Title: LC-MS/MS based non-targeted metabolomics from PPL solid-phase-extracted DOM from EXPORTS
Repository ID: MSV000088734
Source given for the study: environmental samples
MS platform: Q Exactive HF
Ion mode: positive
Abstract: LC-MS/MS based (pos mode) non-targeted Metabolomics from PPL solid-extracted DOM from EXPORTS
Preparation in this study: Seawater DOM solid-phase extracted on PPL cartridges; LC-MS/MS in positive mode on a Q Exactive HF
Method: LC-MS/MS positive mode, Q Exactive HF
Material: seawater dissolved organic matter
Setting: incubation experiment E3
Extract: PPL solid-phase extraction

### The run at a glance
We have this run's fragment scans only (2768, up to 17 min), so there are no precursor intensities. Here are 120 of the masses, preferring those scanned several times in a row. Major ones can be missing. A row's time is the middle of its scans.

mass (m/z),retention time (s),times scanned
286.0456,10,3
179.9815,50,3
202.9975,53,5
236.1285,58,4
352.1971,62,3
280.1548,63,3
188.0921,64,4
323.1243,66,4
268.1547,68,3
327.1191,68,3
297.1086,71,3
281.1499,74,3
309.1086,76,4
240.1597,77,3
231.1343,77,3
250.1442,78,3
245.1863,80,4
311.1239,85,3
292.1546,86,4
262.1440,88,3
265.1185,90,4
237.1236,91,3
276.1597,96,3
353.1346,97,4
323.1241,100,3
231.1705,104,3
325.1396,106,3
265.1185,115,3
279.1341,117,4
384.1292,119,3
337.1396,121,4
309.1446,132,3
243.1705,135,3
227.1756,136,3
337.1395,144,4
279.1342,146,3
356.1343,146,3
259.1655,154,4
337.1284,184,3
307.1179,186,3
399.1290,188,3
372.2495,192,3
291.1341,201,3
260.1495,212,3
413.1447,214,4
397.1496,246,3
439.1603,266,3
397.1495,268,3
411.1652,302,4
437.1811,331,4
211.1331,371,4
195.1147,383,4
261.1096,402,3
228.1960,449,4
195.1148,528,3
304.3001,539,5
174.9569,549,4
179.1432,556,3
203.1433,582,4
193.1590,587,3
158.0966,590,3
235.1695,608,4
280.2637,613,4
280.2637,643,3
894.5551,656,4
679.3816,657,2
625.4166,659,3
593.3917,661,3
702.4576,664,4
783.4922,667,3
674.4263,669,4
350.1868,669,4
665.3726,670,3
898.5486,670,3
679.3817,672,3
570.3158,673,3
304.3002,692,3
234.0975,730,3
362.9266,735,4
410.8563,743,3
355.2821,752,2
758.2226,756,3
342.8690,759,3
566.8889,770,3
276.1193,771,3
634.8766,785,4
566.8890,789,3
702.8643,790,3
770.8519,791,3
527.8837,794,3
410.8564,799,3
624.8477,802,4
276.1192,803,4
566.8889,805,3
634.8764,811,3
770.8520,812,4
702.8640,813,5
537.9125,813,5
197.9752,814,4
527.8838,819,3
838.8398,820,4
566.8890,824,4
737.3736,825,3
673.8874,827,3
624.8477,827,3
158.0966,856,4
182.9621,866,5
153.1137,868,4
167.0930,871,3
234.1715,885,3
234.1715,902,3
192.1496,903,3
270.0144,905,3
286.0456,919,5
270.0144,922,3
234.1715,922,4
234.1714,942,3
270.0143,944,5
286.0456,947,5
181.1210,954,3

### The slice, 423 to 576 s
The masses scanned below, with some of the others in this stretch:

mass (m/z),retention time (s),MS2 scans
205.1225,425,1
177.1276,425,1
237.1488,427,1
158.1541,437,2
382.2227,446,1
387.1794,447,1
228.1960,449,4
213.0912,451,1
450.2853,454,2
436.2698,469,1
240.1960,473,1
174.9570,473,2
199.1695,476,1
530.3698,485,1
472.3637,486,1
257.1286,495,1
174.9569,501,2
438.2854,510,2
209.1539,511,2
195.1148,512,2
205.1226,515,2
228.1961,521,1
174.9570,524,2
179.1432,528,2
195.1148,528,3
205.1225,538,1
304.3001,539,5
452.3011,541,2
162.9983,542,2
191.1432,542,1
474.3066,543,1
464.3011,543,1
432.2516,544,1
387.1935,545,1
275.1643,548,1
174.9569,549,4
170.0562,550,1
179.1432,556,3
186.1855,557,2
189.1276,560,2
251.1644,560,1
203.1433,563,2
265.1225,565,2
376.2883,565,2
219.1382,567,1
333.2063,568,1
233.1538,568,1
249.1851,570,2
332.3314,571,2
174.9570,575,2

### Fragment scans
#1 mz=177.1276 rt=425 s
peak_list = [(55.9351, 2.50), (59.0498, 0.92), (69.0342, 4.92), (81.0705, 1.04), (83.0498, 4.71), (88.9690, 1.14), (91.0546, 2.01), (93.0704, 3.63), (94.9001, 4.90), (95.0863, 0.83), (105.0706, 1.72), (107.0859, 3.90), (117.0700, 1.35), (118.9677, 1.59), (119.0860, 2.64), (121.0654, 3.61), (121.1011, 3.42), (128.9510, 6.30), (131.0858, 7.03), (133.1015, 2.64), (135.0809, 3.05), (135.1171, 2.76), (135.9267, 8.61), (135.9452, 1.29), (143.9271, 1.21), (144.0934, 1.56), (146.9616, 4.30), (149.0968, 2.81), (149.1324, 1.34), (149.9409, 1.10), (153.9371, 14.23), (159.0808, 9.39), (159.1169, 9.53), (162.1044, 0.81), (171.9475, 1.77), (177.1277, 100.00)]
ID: Ion C12H17O+, likely [M+H]+ of C12H16O; structure open. (p = 0.84).
Peaks: 177.1277 precursor; 159.1169 C12H15+ (loss of H2O); 149.1324 C11H17+ (loss of CO); 149.0968 C10H13O+ (loss of C2H4); 144.0934 C11H12+•; 135.1171 C10H15+ (loss of C2H2O); 135.0809 C9H11O+ (loss of C3H6); 133.1015 C10H13+ (loss of C2H4O); 131.0858 C10H11+ (loss of C2H6O); 121.1011 C9H13+ (loss of C3H4O); 121.0654 C8H9O+ (loss of C4H8); 119.0860 C9H11+ (loss of C3H6O); 117.0700 C9H9+ (loss of C3H8O); 107.0859 C8H11+ (loss of C4H6O); 105.0706 C8H9+ (loss of C4H8O); 95.0863 C7H11+ (loss of C5H6O); 93.0704 C7H9+ (loss of C5H8O); 91.0546 C7H7+ (loss of C5H10O); 83.0498 C5H7O+ (loss of C7H10); 81.0705 C6H9+ (loss of C6H8O); 69.0342 C4H5O+; 59.0498 C3H7O+

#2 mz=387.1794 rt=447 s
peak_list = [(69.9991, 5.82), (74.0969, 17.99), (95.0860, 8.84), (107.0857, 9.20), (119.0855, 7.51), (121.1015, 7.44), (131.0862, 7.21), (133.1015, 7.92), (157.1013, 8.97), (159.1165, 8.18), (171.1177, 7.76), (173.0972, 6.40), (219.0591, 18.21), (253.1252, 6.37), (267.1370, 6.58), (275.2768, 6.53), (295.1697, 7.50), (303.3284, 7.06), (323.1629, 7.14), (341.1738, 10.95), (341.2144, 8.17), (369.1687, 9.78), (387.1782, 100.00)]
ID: Ion C20H28NaO6+, likely [M+Na]+ of C20H28O6; structure open. Another ion of the same compound would help confirm this. (p = 0.74).
Peaks: 387.1782 precursor; 369.1687 C20H26NaO5+ (loss of H2O); 341.1738 C19H26NaO4+ (loss of CH2O2); 323.1629 C19H24NaO3+ (loss of CH2O2 + H2O); 295.1697 C20H23O2+; 267.1370 C16H20NaO2+; 173.0972 C12H13O+; 171.1177 C13H15+; 159.1165 C12H15+; 157.1013 C12H13+; 133.1015 C10H13+; 131.0862 C10H11+; 121.1015 C9H13+; 119.0855 C9H11+; 107.0857 C8H11+; 95.0860 C7H11+

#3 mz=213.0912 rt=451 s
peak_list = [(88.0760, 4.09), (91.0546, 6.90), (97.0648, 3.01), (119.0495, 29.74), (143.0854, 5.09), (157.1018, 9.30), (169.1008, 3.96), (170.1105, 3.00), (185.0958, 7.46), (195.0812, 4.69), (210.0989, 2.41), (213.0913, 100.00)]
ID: Ion formula C14H13O2+; adduct and structure open. (p = 1.00).
Peaks: 213.0913 precursor; 195.0812 C14H11O+ (loss of H2O); 185.0958 C13H13O+ (loss of CO); 169.1008 C13H13+ (loss of CO2); 157.1018 C12H13+ (loss of C2O2); 143.0854 C11H11+ (loss of C3H2O2); 119.0495 C8H7O+ (loss of C6H6O); 97.0648 C6H9O+; 91.0546 C7H7+
Candidates for C14H12O2 [M+H]+, with the chance of each: stilbene-4,4'-diol, Oc1ccc(C=Cc2ccc(O)cc2)cc1: 0.23; not listed: 0.77

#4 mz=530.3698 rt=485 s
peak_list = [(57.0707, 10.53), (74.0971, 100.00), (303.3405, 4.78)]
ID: Tentative composition C28H52NO8+. Another ion of the same compound would help confirm this. (p = 0.51).
Peaks: 74.0971 C4H12N+; 57.0707 C4H9+

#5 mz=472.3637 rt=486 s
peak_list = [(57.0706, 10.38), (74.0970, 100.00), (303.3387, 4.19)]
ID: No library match. Formula candidates: C26H50NO6+ 0.50. Small ions: 74.0970 C4H12N+.

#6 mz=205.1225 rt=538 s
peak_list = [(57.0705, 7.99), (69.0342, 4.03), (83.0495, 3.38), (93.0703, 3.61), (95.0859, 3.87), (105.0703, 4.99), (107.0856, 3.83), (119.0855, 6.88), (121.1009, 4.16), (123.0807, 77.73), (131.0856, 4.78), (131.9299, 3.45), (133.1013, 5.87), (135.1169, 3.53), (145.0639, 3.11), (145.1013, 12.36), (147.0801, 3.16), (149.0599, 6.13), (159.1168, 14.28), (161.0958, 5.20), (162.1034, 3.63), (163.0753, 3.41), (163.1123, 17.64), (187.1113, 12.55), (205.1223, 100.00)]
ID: Ion formula C13H17O2+; adduct and structure open. A better scan would help confirm this. (p = 0.98).
Peaks: 205.1223 precursor; 163.1123 C11H15O+ (loss of C2H2O); 163.0753 C10H11O2+ (loss of C3H6); 161.0958 C11H13O+ (loss of C2H4O); 159.1168 C12H15+ (loss of CH2O2); 149.0599 C9H9O2+ (loss of C4H8); 147.0801 C10H11O+ (loss of C3H6O); 145.1013 C11H13+ (loss of C2H4O2); 135.1169 C10H15+ (loss of C3H2O2); 133.1013 C10H13+ (loss of C3H4O2); 131.0856 C10H11+ (loss of C3H6O2); 123.0807 C8H11O+ (loss of C5H6O); 121.1009 C9H13+ (loss of C4H4O2); 119.0855 C9H11+ (loss of C4H6O2); 107.0856 C8H11+ (loss of C5H6O2); 105.0703 C8H9+; 95.0859 C7H11+; 93.0703 C7H9+; 83.0495 C5H7O+; 69.0342 C4H5O+; 57.0705 C4H9+

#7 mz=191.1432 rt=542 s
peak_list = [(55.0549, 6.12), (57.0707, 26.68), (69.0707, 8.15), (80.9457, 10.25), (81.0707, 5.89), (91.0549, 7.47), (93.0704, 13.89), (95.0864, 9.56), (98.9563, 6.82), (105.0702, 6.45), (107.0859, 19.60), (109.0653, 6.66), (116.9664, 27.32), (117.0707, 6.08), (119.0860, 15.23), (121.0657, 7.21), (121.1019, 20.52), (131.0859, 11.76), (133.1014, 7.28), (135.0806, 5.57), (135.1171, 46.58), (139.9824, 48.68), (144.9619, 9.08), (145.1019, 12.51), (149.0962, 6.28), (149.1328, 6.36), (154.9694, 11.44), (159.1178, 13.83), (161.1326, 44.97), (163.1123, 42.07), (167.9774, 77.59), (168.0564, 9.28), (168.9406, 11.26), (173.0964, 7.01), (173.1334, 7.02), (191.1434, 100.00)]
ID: Ion formula C13H19O+; adduct and structure open. (p = 1.00).
Peaks: 191.1434 precursor; 173.1334 C13H17+ (loss of H2O); 163.1123 C11H15O+ (loss of C2H4); 161.1326 C12H17+ (loss of CH2O); 159.1178 C12H15+ (loss of CH4O); 149.1328 C11H17+ (loss of C2H2O); 149.0962 C10H13O+ (loss of C3H6); 145.1019 C11H13+ (loss of C2H6O); 135.1171 C10H15+ (loss of C3H4O); 135.0806 C9H11O+ (loss of C4H8); 133.1014 C10H13+ (loss of C3H6O); 131.0859 C10H11+ (loss of C3H8O); 121.1019 C9H13+ (loss of C4H6O); 121.0657 C8H9O+ (loss of C5H10); 119.0860 C9H11+ (loss of C4H8O); 117.0707 C9H9+ (loss of C4H10O); 109.0653 C7H9O+ (loss of C6H10); 107.0859 C8H11+ (loss of C5H8O); 105.0702 C8H9+ (loss of C5H10O); 95.0864 C7H11+ (loss of C6H8O); 93.0704 C7H9+ (loss of C6H10O); 91.0549 C7H7+; 81.0707 C6H9+; 69.0707 C5H9+; 57.0707 C4H9+; 55.0549 C4H7+

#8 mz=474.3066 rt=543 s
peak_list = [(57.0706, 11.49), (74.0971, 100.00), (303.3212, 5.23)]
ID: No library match. Formula candidates: C24H44NO8+ 0.24. Small ions: 74.0971 C4H12N+.

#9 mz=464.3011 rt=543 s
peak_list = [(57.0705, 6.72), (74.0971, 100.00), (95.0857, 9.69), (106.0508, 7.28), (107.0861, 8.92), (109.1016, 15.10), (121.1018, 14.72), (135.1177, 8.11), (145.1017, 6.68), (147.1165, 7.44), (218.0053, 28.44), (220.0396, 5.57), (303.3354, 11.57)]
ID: Ion C26H42NO6+, likely [M+H]+ of C26H41NO6; structure open. (p = 0.71).
Peaks: 147.1165 C11H15+; 145.1017 C11H13+; 135.1177 C10H15+; 121.1018 C9H13+; 109.1016 C8H13+; 107.0861 C8H11+; 106.0508 C3H8NO3+; 95.0857 C7H11+; 74.0971 C4H12N+; 57.0705 C4H9+
Candidates for C26H41NO6 [M+H]+, with the chance of each: CC(CC(=O)NC(CO)C(=O)O)C1CCC2C3C(O)CC4CC(=O)CCC4(C)C3CCC12C (in silico): 0.13; not listed: 0.87

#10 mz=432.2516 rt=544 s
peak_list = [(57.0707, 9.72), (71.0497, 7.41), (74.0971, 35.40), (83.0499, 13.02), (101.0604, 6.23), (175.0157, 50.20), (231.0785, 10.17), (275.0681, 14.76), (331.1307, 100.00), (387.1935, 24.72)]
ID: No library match. Formula candidates: C21H39NO6P+ 0.39. Small ions: 101.0604 C5H9O2+, 83.0499 C5H7O+, 74.0971 C4H12N+, 71.0497 C4H7O+.

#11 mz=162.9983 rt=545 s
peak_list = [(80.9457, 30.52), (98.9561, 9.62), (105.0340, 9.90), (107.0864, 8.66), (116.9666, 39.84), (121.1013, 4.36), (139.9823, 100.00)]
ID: Likely inorganic or metal-containing ion. A better scan would help confirm this. (p = 0.78)

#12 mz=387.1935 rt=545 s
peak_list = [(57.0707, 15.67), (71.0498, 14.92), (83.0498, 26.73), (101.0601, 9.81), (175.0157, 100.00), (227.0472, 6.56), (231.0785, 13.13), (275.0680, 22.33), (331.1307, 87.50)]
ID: Tentative composition C21H27N2O5+. (p = 0.75).
Peaks: 331.1307 C17H19N2O5+ (loss of C4H8); 275.0680 C13H11N2O5+; 101.0601 C5H9O2+; 83.0498 C5H7O+; 71.0498 C4H7O+; 57.0707 C4H9+

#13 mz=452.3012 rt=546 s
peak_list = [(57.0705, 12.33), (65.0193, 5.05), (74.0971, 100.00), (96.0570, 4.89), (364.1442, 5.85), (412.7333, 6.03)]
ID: Tentative composition C25H42NO6+. Another ion of the same compound would help confirm this. (p = 0.79).
Peaks: 74.0971 C4H12N+; 57.0705 C4H9+

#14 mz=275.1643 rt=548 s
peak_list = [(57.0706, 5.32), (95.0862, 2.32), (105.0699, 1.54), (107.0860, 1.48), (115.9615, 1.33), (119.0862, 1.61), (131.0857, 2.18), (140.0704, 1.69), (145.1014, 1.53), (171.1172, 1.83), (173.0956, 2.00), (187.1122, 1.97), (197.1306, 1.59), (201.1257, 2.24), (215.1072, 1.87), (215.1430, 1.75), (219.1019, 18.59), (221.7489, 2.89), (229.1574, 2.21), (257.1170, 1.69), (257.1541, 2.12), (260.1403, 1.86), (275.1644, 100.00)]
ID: Ion C17H23O3+, likely [M+H]+ of C17H22O3; structure open. (p = 0.80).
Peaks: 275.1644 precursor; 257.1541 C17H21O2+ (loss of H2O); 219.1019 C13H15O3+ (loss of C4H8); 215.1430 C15H19O+ (loss of C2H4O2); 215.1072 C14H15O2+ (loss of C3H8O); 187.1122 C13H15O+ (loss of C4H8O2); 171.1172 C13H15+; 145.1014 C11H13+; 131.0857 C10H11+; 119.0862 C9H11+; 107.0860 C8H11+; 105.0699 C8H9+; 95.0862 C7H11+; 57.0706 C4H9+

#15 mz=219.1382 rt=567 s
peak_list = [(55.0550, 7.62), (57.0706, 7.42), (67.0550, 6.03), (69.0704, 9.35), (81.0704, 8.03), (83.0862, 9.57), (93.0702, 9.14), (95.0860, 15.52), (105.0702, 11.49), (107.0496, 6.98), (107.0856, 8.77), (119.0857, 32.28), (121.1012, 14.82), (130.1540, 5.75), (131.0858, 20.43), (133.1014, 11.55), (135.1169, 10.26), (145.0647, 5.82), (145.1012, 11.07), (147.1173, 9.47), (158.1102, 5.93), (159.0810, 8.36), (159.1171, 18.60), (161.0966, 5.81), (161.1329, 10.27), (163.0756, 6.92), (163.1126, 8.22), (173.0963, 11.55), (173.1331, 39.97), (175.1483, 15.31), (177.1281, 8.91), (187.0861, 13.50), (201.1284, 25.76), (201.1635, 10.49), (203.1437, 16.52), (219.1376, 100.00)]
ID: Ion formula C14H19O2+; adduct and structure open. (p = 1.00).
Peaks: 219.1376 precursor; 201.1284 C14H17O+ (loss of H2O); 177.1281 C12H17O+ (loss of C2H2O); 175.1483 C13H19+ (loss of CO2); 173.1331 C13H17+ (loss of CH2O2); 173.0963 C12H13O+ (loss of C2H6O); 163.1126 C11H15O+ (loss of C3H4O); 163.0756 C10H11O2+ (loss of C4H8); 161.1329 C12H17+ (loss of C2H2O2); 161.0966 C11H13O+ (loss of C3H6O); 159.1171 C12H15+ (loss of C2H4O2); 159.0810 C11H11O+ (loss of C3H8O); 158.1102 C12H14+•; 147.1173 C11H15+ (loss of C3H4O2); 145.1012 C11H13+ (loss of C3H6O2); 145.0647 C10H9O+ (loss of C4H10O); 135.1169 C10H15+ (loss of C4H4O2); 133.1014 C10H13+ (loss of C4H6O2); 131.0858 C10H11+ (loss of C4H8O2); 121.1012 C9H13+ (loss of C5H6O2); 119.0857 C9H11+; 107.0856 C8H11+; 107.0496 C7H7O+; 105.0702 C8H9+; 95.0860 C7H11+; 93.0702 C7H9+; 83.0862 C6H11+; 81.0704 C6H9+; 69.0704 C5H9+; 67.0550 C5H7+; 57.0706 C4H9+; 55.0550 C4H7+

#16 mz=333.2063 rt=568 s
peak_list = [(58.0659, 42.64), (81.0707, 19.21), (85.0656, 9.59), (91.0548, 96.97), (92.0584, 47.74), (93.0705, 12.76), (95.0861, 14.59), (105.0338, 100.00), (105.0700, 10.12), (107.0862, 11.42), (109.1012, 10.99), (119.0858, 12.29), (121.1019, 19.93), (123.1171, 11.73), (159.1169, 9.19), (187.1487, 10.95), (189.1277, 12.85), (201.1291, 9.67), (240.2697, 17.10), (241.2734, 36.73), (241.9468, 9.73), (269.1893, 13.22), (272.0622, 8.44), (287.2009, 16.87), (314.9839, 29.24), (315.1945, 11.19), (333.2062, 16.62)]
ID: Ion C20H29O4+, likely [M+H]+ of C20H28O4; structure open. (p = 0.75).
Peaks: 333.2062 precursor; 287.2009 C19H27O2+ (loss of CH2O2); 189.1277 C13H17O+; 187.1487 C14H19+; 159.1169 C12H15+; 123.1171 C9H15+; 121.1019 C9H13+; 119.0858 C9H11+; 109.1012 C8H13+; 107.0862 C8H11+; 105.0700 C8H9+; 105.0338 C7H5O+; 95.0861 C7H11+; 93.0705 C7H9+; 91.0548 C7H7+; 85.0656 C5H9O+; 81.0707 C6H9+

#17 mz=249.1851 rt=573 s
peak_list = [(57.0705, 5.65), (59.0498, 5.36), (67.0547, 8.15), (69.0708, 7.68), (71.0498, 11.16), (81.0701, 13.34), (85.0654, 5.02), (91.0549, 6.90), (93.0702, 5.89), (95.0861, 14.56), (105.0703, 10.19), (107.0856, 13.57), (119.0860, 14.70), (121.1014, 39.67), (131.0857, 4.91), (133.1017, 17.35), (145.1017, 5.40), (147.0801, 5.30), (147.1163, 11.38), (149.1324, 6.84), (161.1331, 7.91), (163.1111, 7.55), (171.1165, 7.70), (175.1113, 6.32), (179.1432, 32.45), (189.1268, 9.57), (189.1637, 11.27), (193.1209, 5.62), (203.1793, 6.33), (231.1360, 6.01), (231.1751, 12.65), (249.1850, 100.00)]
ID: Ion formula C16H25O2+; adduct and structure open. (p = 1.00).
Peaks: 249.1850 precursor; 231.1751 C16H23O+ (loss of H2O); 203.1793 C15H23+ (loss of CH2O2); 189.1637 C14H21+ (loss of C2H4O2); 179.1432 C12H19O+ (loss of C4H6O); 171.1165 C13H15+; 161.1331 C12H17+ (loss of C4H8O2); 149.1324 C11H17+; 147.1163 C11H15+; 147.0801 C10H11O+; 145.1017 C11H13+; 133.1017 C10H13+; 131.0857 C10H11+; 121.1014 C9H13+; 119.0860 C9H11+; 107.0856 C8H11+; 105.0703 C8H9+; 95.0861 C7H11+; 93.0702 C7H9+; 91.0549 C7H7+; 85.0654 C5H9O+; 81.0701 C6H9+; 71.0498 C4H7O+; 69.0708 C5H9+; 67.0547 C5H7+; 59.0498 C3H7O+; 57.0705 C4H9+

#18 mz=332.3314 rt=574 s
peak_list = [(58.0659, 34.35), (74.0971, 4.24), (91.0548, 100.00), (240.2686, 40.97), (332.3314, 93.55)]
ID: Benzyl-dimethyl-tetradecylammonium, CCCCCCCCCCCCCC[N+](C)(C)Cc1ccccc1 or a close isomer (C23H42N, [M]+). (p = 0.96). Class: Benzene and substituted derivatives.
Peaks: 332.3314 precursor; 240.2686 C16H34N+ (loss of C7H8); 91.0548 C7H7+; 74.0971 C4H12N+; 58.0659 C3H8N+

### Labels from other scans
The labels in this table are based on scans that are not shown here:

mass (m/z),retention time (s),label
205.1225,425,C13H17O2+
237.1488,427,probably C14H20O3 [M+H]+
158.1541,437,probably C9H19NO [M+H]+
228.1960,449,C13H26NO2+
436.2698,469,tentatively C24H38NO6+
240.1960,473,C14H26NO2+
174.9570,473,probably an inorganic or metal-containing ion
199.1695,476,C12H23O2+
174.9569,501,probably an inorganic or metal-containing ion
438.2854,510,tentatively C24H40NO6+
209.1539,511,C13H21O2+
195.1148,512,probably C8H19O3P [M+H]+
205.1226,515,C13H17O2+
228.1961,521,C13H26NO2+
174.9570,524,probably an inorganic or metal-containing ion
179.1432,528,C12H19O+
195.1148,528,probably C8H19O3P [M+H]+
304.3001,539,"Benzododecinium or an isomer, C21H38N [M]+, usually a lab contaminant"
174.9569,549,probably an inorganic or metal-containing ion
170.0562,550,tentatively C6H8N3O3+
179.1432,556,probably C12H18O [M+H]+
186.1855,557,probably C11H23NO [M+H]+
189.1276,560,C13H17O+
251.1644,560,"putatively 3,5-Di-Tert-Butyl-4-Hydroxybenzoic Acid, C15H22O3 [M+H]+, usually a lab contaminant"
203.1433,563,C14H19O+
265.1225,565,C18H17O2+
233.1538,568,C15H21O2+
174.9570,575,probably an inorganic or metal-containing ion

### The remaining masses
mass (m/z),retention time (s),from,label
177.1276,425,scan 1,probably C12H16O [M+H]+
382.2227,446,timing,probably [M+NH4]+ of the molecule that gives 387.1794 (C20H28O6)
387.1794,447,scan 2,probably C20H28O6 [M+Na]+
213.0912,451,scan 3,C14H13O2+
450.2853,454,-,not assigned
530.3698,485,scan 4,tentatively C28H52NO8+
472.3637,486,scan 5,not assigned
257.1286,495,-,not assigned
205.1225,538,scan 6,probably C13H17O2+
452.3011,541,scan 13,tentatively C25H42NO6+
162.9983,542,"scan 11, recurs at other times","probably an inorganic or metal-containing ion (perhaps background, or a peak's tail)"
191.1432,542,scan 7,C13H19O+
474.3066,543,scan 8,not assigned
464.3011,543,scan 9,probably C26H41NO6 [M+H]+
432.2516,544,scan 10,not assigned
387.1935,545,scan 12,tentatively C21H27N2O5+
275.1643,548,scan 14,probably C17H22O3 [M+H]+
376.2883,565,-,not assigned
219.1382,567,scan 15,C14H19O2+
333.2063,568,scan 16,probably C20H28O4 [M+H]+
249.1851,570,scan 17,C16H25O2+
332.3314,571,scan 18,"Benzyl-dimethyl-tetradecylammonium or an isomer, C23H42N [M]+, usually a lab contaminant"

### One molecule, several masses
- At 447 s, 2 masses probably come from one molecule, C20H28O6: 387.1794 [M+Na]+ and 382.2227 [M+NH4]+.